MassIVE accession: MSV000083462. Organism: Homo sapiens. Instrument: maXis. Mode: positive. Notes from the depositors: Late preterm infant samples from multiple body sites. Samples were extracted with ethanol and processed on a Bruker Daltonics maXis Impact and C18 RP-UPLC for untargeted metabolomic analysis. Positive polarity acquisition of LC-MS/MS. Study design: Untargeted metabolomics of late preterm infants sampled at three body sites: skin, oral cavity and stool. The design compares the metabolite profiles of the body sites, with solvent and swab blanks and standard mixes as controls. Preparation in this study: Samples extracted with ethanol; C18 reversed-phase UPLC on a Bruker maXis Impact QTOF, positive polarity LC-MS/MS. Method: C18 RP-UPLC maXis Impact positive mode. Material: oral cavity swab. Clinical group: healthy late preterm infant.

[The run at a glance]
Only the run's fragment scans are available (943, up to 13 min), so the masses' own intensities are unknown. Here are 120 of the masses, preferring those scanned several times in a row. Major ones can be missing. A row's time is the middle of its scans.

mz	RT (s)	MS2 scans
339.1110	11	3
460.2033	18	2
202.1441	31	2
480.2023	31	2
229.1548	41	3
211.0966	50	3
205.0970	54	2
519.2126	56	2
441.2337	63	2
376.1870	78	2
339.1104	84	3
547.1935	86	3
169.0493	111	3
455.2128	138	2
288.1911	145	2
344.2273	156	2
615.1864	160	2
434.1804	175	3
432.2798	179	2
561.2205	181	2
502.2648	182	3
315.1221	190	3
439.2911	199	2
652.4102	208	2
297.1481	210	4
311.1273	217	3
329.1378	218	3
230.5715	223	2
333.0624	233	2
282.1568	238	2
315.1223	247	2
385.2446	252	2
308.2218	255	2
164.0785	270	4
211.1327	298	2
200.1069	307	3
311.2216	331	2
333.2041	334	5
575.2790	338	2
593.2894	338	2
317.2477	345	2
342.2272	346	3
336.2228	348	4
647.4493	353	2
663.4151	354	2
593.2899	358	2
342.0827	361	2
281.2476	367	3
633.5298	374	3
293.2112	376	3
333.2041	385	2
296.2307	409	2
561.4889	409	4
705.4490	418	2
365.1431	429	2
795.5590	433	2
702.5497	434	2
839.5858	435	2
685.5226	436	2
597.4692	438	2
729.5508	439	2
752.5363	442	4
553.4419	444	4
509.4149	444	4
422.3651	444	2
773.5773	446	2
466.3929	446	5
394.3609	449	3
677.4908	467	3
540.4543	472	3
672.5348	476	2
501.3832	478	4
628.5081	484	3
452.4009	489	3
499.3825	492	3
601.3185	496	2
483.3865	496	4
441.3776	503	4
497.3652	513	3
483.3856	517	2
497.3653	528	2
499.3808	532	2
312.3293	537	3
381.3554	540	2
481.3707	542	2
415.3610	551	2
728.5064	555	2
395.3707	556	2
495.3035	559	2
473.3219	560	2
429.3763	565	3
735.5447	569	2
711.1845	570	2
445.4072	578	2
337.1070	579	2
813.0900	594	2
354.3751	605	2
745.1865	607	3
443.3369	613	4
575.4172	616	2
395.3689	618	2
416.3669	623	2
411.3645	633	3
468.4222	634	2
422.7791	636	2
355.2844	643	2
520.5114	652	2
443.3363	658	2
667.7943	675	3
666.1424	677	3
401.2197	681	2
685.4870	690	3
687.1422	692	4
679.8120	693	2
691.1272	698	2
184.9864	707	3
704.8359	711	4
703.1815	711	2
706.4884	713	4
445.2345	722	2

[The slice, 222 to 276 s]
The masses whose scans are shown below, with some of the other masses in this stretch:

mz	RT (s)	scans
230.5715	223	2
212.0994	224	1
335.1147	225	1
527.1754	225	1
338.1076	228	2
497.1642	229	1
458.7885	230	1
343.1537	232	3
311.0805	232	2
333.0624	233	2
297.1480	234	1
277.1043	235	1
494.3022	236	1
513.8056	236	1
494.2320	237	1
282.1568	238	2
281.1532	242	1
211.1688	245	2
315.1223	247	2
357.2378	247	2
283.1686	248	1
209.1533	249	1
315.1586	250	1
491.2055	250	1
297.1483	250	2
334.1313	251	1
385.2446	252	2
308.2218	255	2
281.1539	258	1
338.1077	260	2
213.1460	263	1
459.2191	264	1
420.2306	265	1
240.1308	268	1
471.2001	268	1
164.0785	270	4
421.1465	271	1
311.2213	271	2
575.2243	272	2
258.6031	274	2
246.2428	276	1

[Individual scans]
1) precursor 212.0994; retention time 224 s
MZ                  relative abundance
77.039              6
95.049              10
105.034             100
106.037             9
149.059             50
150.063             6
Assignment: Likely 2-(2-Hydroxyethoxy)ethyl benzoate, O=C(OCCOCCO)c1ccccc1 (C11H14O4, [M+H]+). Class: Benzene and substituted derivatives. What was isolated is the M+1 isotope of that ion.

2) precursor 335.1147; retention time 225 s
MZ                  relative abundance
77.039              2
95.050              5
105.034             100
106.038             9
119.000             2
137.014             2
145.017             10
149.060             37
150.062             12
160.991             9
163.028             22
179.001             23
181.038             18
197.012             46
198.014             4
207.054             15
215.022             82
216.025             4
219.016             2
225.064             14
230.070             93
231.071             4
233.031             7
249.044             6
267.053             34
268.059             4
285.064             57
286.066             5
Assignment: Reads as metal adduct ion.

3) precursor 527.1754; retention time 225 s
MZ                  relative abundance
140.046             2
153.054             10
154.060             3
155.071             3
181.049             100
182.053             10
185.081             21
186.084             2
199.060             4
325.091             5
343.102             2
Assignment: [M+H]+ of C24H30O13; a weak lead is COc1cc(C(=O)OCC2OC(Oc3cc(OC)c(OC)c(OC)c3)C(O)C(O)C2O)cc(OC)c1O or something close to it. Class: Tannins.
Ranked candidates for C24H30O13 [M+H]+: COc1cc(C(=O)OCC2OC(Oc3cc(OC)c(OC)c(OC)c3)C(O)C(O)C2O)cc(OC)c1O 12%; COc1cc(OC)c(OC2OC(COC(=O)c3cc(OC)c(O)c(OC)c3)C(O)C(O)C2O)c(OC)c1 (in silico) 4%; something else 84%
Annotated peaks: 153.054 = C8H9O3+; 181.049 = C9H9O4+; 185.081 = C9H13O4+; 199.060 = C9H11O5+; 325.091 = C15H17O8+

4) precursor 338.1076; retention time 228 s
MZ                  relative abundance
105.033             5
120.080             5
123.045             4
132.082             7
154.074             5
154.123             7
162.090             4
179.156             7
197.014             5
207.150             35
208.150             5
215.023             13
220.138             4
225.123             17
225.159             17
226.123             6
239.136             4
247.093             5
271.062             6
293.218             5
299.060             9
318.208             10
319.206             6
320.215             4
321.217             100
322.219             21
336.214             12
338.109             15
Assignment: Best ion formula, uncertain: C18H18NaO5+. What was isolated is the M+1 isotope of that ion.

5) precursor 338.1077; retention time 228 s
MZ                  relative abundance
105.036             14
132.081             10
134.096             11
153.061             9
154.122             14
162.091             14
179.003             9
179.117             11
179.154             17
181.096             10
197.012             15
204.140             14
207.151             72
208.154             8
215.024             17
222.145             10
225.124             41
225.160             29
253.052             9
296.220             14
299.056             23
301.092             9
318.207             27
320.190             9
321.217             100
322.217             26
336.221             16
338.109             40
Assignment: Best ion formula, uncertain: C18H18NaO5+. What was isolated is the M+1 isotope of that ion.

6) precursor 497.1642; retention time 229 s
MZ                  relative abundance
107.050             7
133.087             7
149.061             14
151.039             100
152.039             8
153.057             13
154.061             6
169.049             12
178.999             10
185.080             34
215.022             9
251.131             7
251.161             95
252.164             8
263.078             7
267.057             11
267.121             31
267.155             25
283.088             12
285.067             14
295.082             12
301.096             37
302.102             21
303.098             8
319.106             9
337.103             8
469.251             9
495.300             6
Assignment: Best ion formula, uncertain: C23H29O12+. A better scan would help confirm this.
Ranked candidates for C23H28O12 [M+H]+: COc1cc(C(=O)OCC2OC(Oc3cc(OC)c(OC)c(OC)c3)C(O)C(O)C2O)ccc1O 11%; something else 89%
Annotated peaks: 107.050 = C7H7O+; 133.087 = C6H13O3+; 149.061 = C9H9O2+; 151.039 = C8H7O3+; 169.049 = C8H9O4+; 185.080 = C9H13O4+; 263.078 = C10H15O8+; 267.121 = C14H19O5+; 295.082 = C14H15O7+

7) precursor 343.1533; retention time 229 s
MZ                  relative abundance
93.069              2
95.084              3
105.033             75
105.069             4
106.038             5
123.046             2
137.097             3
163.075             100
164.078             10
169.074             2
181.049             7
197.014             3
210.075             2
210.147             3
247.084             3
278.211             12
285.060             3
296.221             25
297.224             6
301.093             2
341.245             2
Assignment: [M+H]+ of C20H22O5; a weak lead is Di(propylene glycol) dibenzoate, CC(COCC(C)OC(=O)c1ccccc1)OC(=O)c1ccccc1 or something close to it. Class: Benzene and substituted derivatives.
Ranked candidates for C20H22O5 [M+H]+: Di(propylene glycol) dibenzoate, CC(COCC(C)OC(=O)c1ccccc1)OC(=O)c1ccccc1 45%; 2-(2-benzoyloxypropoxy)propyl benzoate, CC(COC(=O)c1ccccc1)OCC(C)OC(=O)c1ccccc1 12%; 3-(3-benzoyloxypropoxy)propyl benzoate, O=C(OCCCOCCCOC(=O)c1ccccc1)c1ccccc1 12%; 3-(2-benzoyloxypropoxy)propyl benzoate, CC(COCCCOC(=O)c1ccccc1)OC(=O)c1ccccc1 4%; something else 27%
Annotated peaks: 105.033 = C7H5O+; 105.069 = C8H9+; 163.075 = C10H11O2+; 181.049 = C9H9O4+

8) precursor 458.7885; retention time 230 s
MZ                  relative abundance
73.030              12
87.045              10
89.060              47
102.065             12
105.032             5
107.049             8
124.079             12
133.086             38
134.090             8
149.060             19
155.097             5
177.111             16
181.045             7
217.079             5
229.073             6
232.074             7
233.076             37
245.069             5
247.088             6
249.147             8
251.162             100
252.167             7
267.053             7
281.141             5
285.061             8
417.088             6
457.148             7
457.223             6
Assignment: By mass alone: 89.060 C4H9O2+, 87.045 C4H7O2+, 73.030 C3H5O2+. Often a marker: 89.060 (polyethylene glycol unit); isomers are possible.

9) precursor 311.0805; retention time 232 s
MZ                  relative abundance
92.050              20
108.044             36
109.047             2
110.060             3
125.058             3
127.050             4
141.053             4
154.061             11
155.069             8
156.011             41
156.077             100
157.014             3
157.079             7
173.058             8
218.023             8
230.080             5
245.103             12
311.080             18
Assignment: Likely Sulfadimethoxine, COc1cc(NS(=O)(=O)c2ccc(N)cc2)nc(OC)n1 (C12H14N4O4S, [M+H]+). Class: Benzene and substituted derivatives.
Ranked candidates for C12H14N4O4S [M+H]+: Sulfadimethoxine, COc1cc(NS(=O)(=O)c2ccc(N)cc2)nc(OC)n1 79%; sulphamoprine, COc1cc(OC)nc(NS(=O)(=O)c2ccc(N)cc2)n1 9%; Sulfadoxine, COc1ncnc(NS(=O)(=O)c2ccc(N)cc2)c1OC 5%; something else 7%
Annotated peaks: 92.050 = C6H6N+ (*c1ccc(N)cc1); 108.044 = C6H6NO+; 154.061 = C6H8N3O2+ (*Nc1cc(OC)nc(OC)n1); 156.011 = C6H6NO2S+ (*S(=O)(=O)c1ccc(N)cc1); 156.077 = C6H10N3O2+ (*Nc1cc(OC)nc(OC)n1); 218.023 = C6H8N3O4S+ (*S(=O)(=O)Nc1cc(OC)nc(OC)n1); 245.103 = C12H13N4O2+ (H2O2S lost); 311.080 = precursor

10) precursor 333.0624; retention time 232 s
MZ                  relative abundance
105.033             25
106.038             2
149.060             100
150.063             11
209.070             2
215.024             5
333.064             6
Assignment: Comes out with scan 9, and together they fit one molecule, C12H14N4O4S, as [M+H]+ there and [M+Na]+ here. Likely Sulfadimethoxine, COc1cc(NS(=O)(=O)c2ccc(N)cc2)nc(OC)n1 (C12H14N4O4S, [M+Na]+). Class: Benzene and substituted derivatives. Another ion of the same compound would help confirm this.
Annotated peaks: 105.033 = C7H5O+; 149.060 = C9H9O2+; 333.064 = precursor

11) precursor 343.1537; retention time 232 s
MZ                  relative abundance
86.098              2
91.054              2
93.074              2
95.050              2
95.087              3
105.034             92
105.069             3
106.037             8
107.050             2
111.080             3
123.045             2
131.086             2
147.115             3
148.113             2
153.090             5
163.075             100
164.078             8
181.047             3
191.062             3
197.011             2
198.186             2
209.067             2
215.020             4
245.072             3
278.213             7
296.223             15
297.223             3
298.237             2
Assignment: Ion C20H23O5+, likely [M+H]+ of C20H22O5; structure open.
Annotated peaks: 105.034 = C7H5O+; 153.090 = C9H13O2+; 163.075 = C10H11O2+

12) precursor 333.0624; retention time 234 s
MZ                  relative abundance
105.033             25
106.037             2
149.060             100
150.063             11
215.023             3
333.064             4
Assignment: Appears at about the same time as scan 9, and the two masses fit one molecule, C12H14N4O4S, as [M+H]+ there and [M+Na]+ here. Likely Sulfadimethoxine, COc1cc(NS(=O)(=O)c2ccc(N)cc2)nc(OC)n1 (C12H14N4O4S, [M+Na]+). Class: Benzene and substituted derivatives. Another ion of the same compound would help confirm this.
Annotated peaks: 105.033 = C7H5O+; 149.060 = C9H9O2+; 333.064 = precursor

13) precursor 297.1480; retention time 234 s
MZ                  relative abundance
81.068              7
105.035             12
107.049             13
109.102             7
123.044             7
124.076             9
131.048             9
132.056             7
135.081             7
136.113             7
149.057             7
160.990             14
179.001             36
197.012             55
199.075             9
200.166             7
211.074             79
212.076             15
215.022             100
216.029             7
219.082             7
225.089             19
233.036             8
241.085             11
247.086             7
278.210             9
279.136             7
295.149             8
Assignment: The ion is C19H21O3+. A better scan would help confirm this. Much of the strong signal is not assigned to this ion.

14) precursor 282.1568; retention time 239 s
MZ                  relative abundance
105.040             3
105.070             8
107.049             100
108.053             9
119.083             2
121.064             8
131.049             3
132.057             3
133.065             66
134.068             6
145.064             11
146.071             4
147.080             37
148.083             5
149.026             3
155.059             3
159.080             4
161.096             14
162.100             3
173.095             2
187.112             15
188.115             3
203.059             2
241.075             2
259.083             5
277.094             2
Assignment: Best ion formula, uncertain: C19H21O2+. What was isolated is the M+1 isotope of that ion.

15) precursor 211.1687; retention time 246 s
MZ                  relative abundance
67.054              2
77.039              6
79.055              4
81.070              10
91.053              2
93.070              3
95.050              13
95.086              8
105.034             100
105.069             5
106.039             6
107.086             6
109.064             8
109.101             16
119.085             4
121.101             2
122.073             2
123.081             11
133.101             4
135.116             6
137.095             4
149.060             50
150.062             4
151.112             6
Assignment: The ion is C13H23O2+.

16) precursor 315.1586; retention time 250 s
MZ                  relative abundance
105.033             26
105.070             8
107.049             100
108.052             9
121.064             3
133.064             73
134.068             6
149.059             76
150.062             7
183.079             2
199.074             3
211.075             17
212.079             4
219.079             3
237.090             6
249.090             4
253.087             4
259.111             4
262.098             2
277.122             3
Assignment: [M+H]+ of C19H22O4; probably Platyphyllonol, O=C(CCc1ccc(O)cc1)CC(O)CCc1ccc(O)cc1 or a near isomer. Class: Diarylheptanoids.
Ranked candidates for C19H22O4 [M+H]+: Platyphyllonol, O=C(CCc1ccc(O)cc1)CC(O)CCc1ccc(O)cc1 18%; something else 82%
Annotated peaks: 105.033 = C7H5O+; 105.070 = C8H9+; 107.049 = C7H7O+; 133.064 = C9H9O+; 149.059 = C9H9O2+; 211.075 = C14H11O2+; 237.090 = C16H13O2+; 249.090 = C17H13O2+

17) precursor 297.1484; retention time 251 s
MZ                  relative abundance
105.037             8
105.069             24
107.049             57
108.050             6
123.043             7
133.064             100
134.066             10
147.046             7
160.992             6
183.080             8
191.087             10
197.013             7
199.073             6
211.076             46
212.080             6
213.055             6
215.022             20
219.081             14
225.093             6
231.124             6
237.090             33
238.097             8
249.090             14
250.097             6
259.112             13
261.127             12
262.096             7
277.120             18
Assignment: Appears at about the same time as scan 16, and together they fit one molecule, C19H22O4, as [M+H]+ there and [M+H-H2O]+ here. So this ion is probably C19H21O3+.
Annotated peaks: 105.069 = C8H9+; 107.049 = C7H7O+; 123.043 = C7H7O2+; 133.064 = C9H9O+; 147.046 = C9H7O2+; 183.080 = C13H11O+; 191.087 = C15H11+; 211.076 = C14H11O2+ (C5H10O lost); 213.055 = C13H9O3+ (C6H12 lost); 219.081 = C16H11O+; 225.093 = C15H13O2+ (C4H8O lost); 237.090 = C16H13O2+ (C3H8O lost); 249.090 = C17H13O2+; 261.127 = C19H17O+ (2 H2O lost)

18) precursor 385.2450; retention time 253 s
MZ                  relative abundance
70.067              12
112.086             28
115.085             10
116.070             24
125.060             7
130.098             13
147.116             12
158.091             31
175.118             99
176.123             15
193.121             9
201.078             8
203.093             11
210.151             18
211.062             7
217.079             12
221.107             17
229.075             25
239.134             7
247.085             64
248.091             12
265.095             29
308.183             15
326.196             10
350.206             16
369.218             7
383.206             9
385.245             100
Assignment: Ion C18H33N4O5+, likely [M+H]+ of C18H32N4O5; structure open. Class: Carboxylic acids and derivatives. A better scan would help confirm this.
Annotated peaks: 112.086 = C5H10N3+; 115.085 = C5H11N2O+; 116.070 = C5H10NO2+; 125.060 = C7H9O2+; 130.098 = C5H12N3O+; 147.116 = C11H15+; 158.091 = C6H12N3O2+; 175.118 = C6H15N4O2+; 193.121 = C12H17O2+; 210.151 = C12H20NO2+; 239.134 = C7H19N4O5+; 308.183 = C17H26NO4+ (CH7N3O lost); 326.196 = C17H28NO5+ (CH5N3 lost); 350.206 = C18H28N3O4+ (H2O + NH3 lost); 385.245 = precursor

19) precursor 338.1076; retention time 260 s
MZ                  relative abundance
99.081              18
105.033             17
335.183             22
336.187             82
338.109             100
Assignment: Best ion formula, uncertain: C18H18NaO5+. What was isolated is the M+1 isotope of that ion.

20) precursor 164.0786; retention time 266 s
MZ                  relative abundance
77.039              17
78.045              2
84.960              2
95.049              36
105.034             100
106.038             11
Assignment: The ion is C10H11O2+. What was isolated is the M+1 isotope of that ion.

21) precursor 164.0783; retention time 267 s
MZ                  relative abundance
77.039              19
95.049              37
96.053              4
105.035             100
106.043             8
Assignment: The ion is C10H11O2+. What was isolated is the M+1 isotope of that ion.

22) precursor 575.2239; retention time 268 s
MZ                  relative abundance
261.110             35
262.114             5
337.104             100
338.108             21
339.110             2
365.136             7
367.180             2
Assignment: Best ion formula, uncertain: C31H36NaO9+.

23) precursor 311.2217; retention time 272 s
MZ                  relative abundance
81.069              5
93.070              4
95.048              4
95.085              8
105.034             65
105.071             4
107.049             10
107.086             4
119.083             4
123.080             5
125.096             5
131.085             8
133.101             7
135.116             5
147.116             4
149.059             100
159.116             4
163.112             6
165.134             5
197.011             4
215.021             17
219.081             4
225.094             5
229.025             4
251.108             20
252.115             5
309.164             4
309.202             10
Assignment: Best ion formula, uncertain: C18H31O4+.
Annotated peaks: 81.069 = C6H9+; 93.070 = C7H9+; 95.085 = C7H11+; 105.034 = C7H5O+; 105.071 = C8H9+; 107.049 = C7H7O+; 107.086 = C8H11+; 123.080 = C8H11O+; 125.096 = C8H13O+; 131.085 = C10H11+; 133.101 = C10H13+; 135.116 = C10H15+; 149.059 = C9H9O2+; 159.116 = C12H15+; 163.112 = C11H15O+

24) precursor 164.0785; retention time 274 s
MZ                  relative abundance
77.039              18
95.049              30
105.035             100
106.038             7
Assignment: Ion C10H11O2+, likely [M+H]+ of C10H10O2; structure open. What was isolated is the M+1 isotope of that ion.

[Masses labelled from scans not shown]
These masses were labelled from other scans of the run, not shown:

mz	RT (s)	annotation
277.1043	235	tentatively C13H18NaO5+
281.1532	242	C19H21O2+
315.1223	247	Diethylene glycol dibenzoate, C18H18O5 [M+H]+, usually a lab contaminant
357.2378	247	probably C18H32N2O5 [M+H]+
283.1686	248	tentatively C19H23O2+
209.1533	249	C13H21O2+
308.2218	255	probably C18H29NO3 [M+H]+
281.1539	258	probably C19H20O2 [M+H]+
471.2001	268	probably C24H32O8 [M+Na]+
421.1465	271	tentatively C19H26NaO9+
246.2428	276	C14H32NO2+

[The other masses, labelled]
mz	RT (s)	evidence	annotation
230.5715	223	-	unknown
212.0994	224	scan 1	perhaps an isotope peak of C11H15O4+
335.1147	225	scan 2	probably a metal adduct ion
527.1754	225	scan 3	tentatively COc1cc(C(=O)OCC2OC(Oc3cc(OC)c(OC)c(OC)c3)C(O)C(O)C2O)cc(OC)c1O or an isomer, C24H30O13 [M+H]+
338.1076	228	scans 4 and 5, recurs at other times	perhaps an isotope peak of C18H18NaO5+ (perhaps background, or a peak's tail)
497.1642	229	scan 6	tentatively C23H29O12+
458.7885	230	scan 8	unknown
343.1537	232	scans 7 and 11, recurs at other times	tentatively Di(propylene glycol) dibenzoate or an isomer, C20H22O5 [M+H]+, usually a lab contaminant (perhaps background, or a peak's tail)
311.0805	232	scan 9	likely Sulfadimethoxine, C12H14N4O4S [M+H]+, often an added standard
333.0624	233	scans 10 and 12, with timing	probably [M+Na]+ of the molecule that gives 311.0805 (likely Sulfadimethoxine), often an added standard
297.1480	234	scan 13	probably C19H21O3+ (the spectrum may be mixed)
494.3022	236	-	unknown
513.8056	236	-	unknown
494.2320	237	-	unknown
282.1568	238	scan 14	perhaps an isotope peak of C19H21O2+
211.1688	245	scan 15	probably C13H23O2+
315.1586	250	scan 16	likely Platyphyllonol or an isomer, C19H22O4 [M+H]+
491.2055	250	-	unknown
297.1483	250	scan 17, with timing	probably [M+H-H2O]+ of the molecule that gives 315.1586 (likely Platyphyllonol or an isomer)
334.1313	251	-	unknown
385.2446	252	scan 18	probably C18H32N4O5 [M+H]+
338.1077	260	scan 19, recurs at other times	perhaps an isotope peak of C18H18NaO5+ (perhaps background, or a peak's tail)
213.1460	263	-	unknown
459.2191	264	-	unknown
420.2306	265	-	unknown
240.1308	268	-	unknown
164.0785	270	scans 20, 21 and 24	perhaps an isotope peak of C10H11O2+
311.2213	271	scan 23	tentatively C18H31O4+
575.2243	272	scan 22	tentatively C31H36NaO9+
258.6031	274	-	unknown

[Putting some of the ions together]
- At 232 s, 2 masses probably come from one molecule, likely Sulfadimethoxine (C12H14N4O4S), often an added standard: 311.0805 [M+H]+ and 333.0624 [M+Na]+.
- At 250 s, 2 masses probably come from one molecule, likely Platyphyllonol or an isomer (C19H22O4): 315.1586 [M+H]+ and 297.1483 [M+H-H2O]+.